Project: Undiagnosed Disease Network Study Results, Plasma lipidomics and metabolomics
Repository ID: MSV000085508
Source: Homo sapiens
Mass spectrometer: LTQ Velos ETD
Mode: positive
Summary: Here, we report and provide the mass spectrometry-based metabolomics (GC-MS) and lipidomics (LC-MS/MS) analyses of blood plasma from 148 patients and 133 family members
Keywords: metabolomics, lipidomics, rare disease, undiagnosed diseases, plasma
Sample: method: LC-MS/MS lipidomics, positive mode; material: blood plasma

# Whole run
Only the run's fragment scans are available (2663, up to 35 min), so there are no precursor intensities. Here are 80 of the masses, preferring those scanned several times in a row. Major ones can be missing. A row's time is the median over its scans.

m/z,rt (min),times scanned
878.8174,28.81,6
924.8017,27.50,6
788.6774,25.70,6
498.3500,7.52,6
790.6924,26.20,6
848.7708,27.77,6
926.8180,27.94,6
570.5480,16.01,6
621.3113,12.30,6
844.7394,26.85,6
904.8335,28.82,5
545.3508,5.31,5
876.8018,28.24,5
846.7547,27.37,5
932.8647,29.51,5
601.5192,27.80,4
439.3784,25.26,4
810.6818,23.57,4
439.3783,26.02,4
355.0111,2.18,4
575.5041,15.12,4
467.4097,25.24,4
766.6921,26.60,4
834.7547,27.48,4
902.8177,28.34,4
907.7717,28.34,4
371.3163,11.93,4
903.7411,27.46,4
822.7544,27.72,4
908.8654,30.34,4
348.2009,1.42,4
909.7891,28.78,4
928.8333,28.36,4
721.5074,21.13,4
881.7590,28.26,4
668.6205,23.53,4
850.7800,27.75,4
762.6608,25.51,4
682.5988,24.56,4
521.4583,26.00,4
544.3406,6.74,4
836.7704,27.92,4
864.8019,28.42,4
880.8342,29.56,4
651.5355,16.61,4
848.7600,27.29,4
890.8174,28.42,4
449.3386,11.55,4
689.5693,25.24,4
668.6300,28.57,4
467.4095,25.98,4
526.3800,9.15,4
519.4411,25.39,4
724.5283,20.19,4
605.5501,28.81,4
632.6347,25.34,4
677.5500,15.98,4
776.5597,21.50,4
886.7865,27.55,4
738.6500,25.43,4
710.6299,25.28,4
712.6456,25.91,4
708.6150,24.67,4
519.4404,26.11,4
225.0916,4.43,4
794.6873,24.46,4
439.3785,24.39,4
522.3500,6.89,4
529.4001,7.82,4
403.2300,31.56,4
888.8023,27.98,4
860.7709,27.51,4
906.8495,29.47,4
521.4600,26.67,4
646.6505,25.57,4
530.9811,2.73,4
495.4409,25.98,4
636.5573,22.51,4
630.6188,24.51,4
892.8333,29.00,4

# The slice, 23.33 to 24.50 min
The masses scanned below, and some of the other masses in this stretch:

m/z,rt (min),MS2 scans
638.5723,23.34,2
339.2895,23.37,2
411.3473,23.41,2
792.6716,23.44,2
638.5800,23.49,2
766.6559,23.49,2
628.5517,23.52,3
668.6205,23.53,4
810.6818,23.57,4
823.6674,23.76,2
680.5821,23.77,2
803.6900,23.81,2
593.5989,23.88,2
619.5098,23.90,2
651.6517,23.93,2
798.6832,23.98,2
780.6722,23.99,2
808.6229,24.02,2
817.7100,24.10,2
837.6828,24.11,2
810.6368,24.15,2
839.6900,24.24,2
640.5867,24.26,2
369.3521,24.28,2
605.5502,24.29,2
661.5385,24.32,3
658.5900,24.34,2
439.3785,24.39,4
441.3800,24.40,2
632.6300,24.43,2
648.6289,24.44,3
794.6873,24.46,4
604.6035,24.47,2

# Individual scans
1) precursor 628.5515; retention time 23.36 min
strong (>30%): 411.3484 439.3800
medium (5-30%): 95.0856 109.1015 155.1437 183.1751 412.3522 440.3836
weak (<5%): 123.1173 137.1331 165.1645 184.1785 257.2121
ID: Level 3: TG 34:0 | C37H70O6 | [M+NH4]+. Sum composition; the individual chains are not resolved.
Assigned peaks:
  439.3800 C27H51O4+
  411.3484 C25H47O4+
  183.1751 C12H23O+
  155.1437 C10H19O+
  109.1015 C8H13+
  95.0856 C7H11+

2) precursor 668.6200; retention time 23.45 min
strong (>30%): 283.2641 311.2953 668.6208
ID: Tentative composition C41H82NO5+.
Assigned peaks:
  668.6208 precursor
  311.2953 C20H39O2+
  283.2641 C18H35O2+

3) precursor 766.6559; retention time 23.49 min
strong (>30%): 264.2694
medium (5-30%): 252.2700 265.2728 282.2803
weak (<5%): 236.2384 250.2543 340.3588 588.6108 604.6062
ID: C46H88NO7+; most likely C46H89NO8 as [M+H-H2O]+. No structure assigned. (p = 0.99). Likely class: Sphingolipids.
Assigned peaks:
  588.6108 C40H78NO+
  282.2803 C18H36NO+
  264.2694 C18H34N+
  252.2700 C17H34N+
  236.2384 C16H30N+

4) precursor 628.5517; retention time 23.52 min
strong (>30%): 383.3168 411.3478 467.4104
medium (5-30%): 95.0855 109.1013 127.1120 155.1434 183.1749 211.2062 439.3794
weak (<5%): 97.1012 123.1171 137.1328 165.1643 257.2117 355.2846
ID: triacylglycerol; TG 34:0; C37H70O6; [M+NH4]+.
Assigned peaks:
  467.4104 C29H55O4+
  439.3794 C27H51O4+
  411.3478 C25H47O4+
  383.3168 C23H43O4+
  211.2062 C14H27O+
  183.1749 C12H23O+
  155.1434 C10H19O+
  127.1120 C8H15O+
  123.1171 C9H15+
  109.1013 C8H13+
  95.0855 C7H11+

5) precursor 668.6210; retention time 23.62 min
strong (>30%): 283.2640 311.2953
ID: Tentative composition C41H82NO5+.
Assigned peaks:
  311.2953 C20H39O2+
  283.2640 C18H35O2+

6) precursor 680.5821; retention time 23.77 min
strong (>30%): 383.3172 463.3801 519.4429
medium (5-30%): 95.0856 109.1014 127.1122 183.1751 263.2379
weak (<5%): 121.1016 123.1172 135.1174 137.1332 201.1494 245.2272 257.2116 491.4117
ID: [M+NH4]+ of TG 38:2, C41H74O6 (rule-based lipid annotation).
Assigned peaks:
  519.4429 C33H59O4+
  491.4117 C31H55O4+
  463.3801 C29H51O4+
  383.3172 C23H43O4+
  263.2379 C18H31O+
  183.1751 C12H23O+
  127.1122 C8H15O+
  123.1172 C9H15+
  109.1014 C8H13+
  95.0856 C7H11+

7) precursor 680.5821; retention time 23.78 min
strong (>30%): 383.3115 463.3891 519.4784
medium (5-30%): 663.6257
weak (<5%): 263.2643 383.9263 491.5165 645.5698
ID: Tentative composition C41H78NO6+. (p = 0.72).
Assigned peaks:
  519.4784 C34H63O3+

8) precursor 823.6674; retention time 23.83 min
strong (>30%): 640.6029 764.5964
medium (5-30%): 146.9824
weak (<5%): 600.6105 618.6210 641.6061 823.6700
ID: C46H93N2NaO6P+; most likely C46H93N2O6P as [M+Na]+. No structure assigned. (p = 0.92). Likely class: Sphingolipids.
Assigned peaks:
  823.6700 precursor
  764.5964 C43H84NNaO6P+ (C3H9N lost)
  146.9824 C2H5NaO4P+

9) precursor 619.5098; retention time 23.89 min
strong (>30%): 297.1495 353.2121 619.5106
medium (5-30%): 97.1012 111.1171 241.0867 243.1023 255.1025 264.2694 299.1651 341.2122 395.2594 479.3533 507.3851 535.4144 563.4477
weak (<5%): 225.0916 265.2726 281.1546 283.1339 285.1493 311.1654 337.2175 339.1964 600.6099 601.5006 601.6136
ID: Best formula C42H66O3 as [M+H]+; not identified further.
Assigned peaks:
  619.5106 precursor
  601.5006 C42H65O2+ (H2O lost)
  563.4477 C38H59O3+ (C4H8 lost)
  535.4144 C36H55O3+ (C6H12 lost)
  507.3851 C34H51O3+
  479.3533 C32H47O3+
  395.2594 C26H35O3+
  353.2121 C23H29O3+
  341.2122 C22H29O3+
  339.1964 C22H27O3+
  337.2175 C23H29O2+
  299.1651 C19H23O3+
  297.1495 C19H21O3+
  283.1339 C18H19O3+
  255.1025 C16H15O3+
  243.1023 C15H15O3+
  241.0867 C15H13O3+
  111.1171 C8H15+
  97.1012 C7H13+

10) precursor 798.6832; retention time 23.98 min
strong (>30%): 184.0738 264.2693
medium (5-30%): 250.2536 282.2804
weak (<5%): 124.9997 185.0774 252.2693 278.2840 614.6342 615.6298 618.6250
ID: HexCer 18:1;O2/23:0, C47H91NO8, [M+H]+; hexosylceramide by its class-specific fragments.
Assigned peaks:
  282.2804 C18H36NO+
  264.2693 C18H34N+
  252.2693 C17H34N+
  250.2536 C17H32N+

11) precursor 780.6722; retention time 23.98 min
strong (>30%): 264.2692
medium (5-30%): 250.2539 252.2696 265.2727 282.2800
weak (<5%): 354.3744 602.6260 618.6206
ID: Composition C47H90NO7+; not identified further. (p = 1.00). Likely class: Sphingolipids.
Assigned peaks:
  602.6260 C41H80NO+
  282.2800 C18H36NO+
  264.2692 C18H34N+
  252.2696 C17H34N+
  250.2539 C17H32N+

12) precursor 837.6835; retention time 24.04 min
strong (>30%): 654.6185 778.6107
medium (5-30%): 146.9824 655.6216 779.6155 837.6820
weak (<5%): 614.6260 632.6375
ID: C47H95N2NaO6P+; most likely C47H95N2O6P as [M+Na]+. No structure assigned. (p = 0.99). Likely class: Sphingolipids.
Assigned peaks:
  837.6820 precursor
  778.6107 C44H86NNaO6P+ (C3H9N lost)
  146.9824 C2H5NaO4P+

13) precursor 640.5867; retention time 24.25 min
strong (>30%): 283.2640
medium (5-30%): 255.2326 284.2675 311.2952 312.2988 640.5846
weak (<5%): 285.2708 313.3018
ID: Tentative composition C39H78NO5+.
Assigned peaks:
  640.5846 precursor
  311.2952 C20H39O2+
  283.2640 C18H35O2+
  255.2326 C16H31O2+

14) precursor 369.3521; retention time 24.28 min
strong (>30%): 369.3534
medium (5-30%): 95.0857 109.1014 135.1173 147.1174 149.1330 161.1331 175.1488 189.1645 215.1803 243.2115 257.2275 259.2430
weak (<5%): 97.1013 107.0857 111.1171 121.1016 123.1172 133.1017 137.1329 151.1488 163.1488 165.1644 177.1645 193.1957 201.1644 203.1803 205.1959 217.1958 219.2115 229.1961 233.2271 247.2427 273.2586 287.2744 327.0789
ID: Composition C27H45+; not identified further. (p = 1.00). Likely class: Steroids and steroid derivatives.
Assigned peaks:
  369.3534 precursor
  287.2744 C21H35+ (C6H10 lost)
  273.2586 C20H33+ (C7H12 lost)
  259.2430 C19H31+
  257.2275 C19H29+
  247.2427 C18H31+
  243.2115 C18H27+
  233.2271 C17H29+
  229.1961 C17H25+
  219.2115 C16H27+
  217.1958 C16H25+
  215.1803 C16H23+
  205.1959 C15H25+
  203.1803 C15H23+
  201.1644 C15H21+
  193.1957 C14H25+
  189.1645 C14H21+
  177.1645 C13H21+
  175.1488 C13H19+
  165.1644 C12H21+
  163.1488 C12H19+
  161.1331 C12H17+
  151.1488 C11H19+
  149.1330 C11H17+
  147.1174 C11H15+
  137.1329 C10H17+
  135.1173 C10H15+
  133.1017 C10H13+
  123.1172 C9H15+
  121.1016 C9H13+
  111.1171 C8H15+
  109.1014 C8H13+
  107.0857 C8H11+
  97.1013 C7H13+
  95.0857 C7H11+

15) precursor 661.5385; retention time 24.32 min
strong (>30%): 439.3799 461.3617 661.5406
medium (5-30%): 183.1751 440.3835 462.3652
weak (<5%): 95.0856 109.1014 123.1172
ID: Tentative composition C39H74NaO6+.
Assigned peaks:
  661.5406 precursor
  461.3617 C27H50NaO4+
  439.3799 C27H51O4+
  183.1751 C12H23O+
  109.1014 C8H13+
  95.0856 C7H11+

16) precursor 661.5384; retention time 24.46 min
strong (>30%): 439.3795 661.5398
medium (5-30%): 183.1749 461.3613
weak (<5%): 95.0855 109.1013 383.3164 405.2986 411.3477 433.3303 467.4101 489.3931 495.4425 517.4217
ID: Tentative composition C39H74NaO6+.
Assigned peaks:
  661.5398 precursor
  495.4425 C31H59O4+
  467.4101 C29H55O4+
  461.3613 C27H50NaO4+
  439.3795 C27H51O4+
  433.3303 C25H46NaO4+
  411.3477 C25H47O4+
  405.2986 C23H42NaO4+
  383.3164 C23H43O4+
  183.1749 C12H23O+
  109.1013 C8H13+
  95.0855 C7H11+

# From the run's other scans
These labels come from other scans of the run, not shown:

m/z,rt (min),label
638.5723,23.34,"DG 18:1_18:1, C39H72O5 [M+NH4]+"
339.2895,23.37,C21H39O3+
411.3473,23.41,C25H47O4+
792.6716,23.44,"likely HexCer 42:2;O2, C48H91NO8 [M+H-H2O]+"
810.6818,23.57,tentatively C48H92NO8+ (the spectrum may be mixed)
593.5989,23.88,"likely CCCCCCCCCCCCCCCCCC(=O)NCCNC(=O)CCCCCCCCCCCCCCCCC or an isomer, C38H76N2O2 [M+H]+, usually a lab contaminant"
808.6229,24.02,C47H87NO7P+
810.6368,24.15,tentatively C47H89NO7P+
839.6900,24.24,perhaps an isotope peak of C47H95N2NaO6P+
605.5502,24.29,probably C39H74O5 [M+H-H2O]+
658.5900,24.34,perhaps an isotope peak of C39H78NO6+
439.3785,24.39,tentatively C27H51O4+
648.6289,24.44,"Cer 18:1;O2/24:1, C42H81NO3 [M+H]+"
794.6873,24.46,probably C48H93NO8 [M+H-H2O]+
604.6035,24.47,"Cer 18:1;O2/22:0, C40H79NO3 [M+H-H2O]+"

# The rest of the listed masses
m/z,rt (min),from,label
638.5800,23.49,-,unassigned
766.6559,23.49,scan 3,probably C46H89NO8 [M+H-H2O]+
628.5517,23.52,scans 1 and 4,"TG 34:0, C37H70O6 [M+NH4]+"
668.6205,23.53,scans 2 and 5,tentatively C41H82NO5+
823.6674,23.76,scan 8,probably C46H93N2O6P [M+Na]+
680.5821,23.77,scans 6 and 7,"TG 38:2, C41H74O6 [M+NH4]+"
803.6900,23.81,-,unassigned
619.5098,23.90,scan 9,probably C42H66O3 [M+H]+
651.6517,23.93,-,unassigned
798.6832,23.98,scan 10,"HexCer 18:1;O2/23:0, C47H91NO8 [M+H]+"
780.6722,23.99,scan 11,C47H90NO7+
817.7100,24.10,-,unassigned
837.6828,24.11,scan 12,probably C47H95N2O6P [M+Na]+
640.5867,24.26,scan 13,tentatively C39H78NO5+
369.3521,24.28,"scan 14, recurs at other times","C27H45+ (perhaps background, or a peak's tail)"
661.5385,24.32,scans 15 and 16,tentatively C39H74NaO6+
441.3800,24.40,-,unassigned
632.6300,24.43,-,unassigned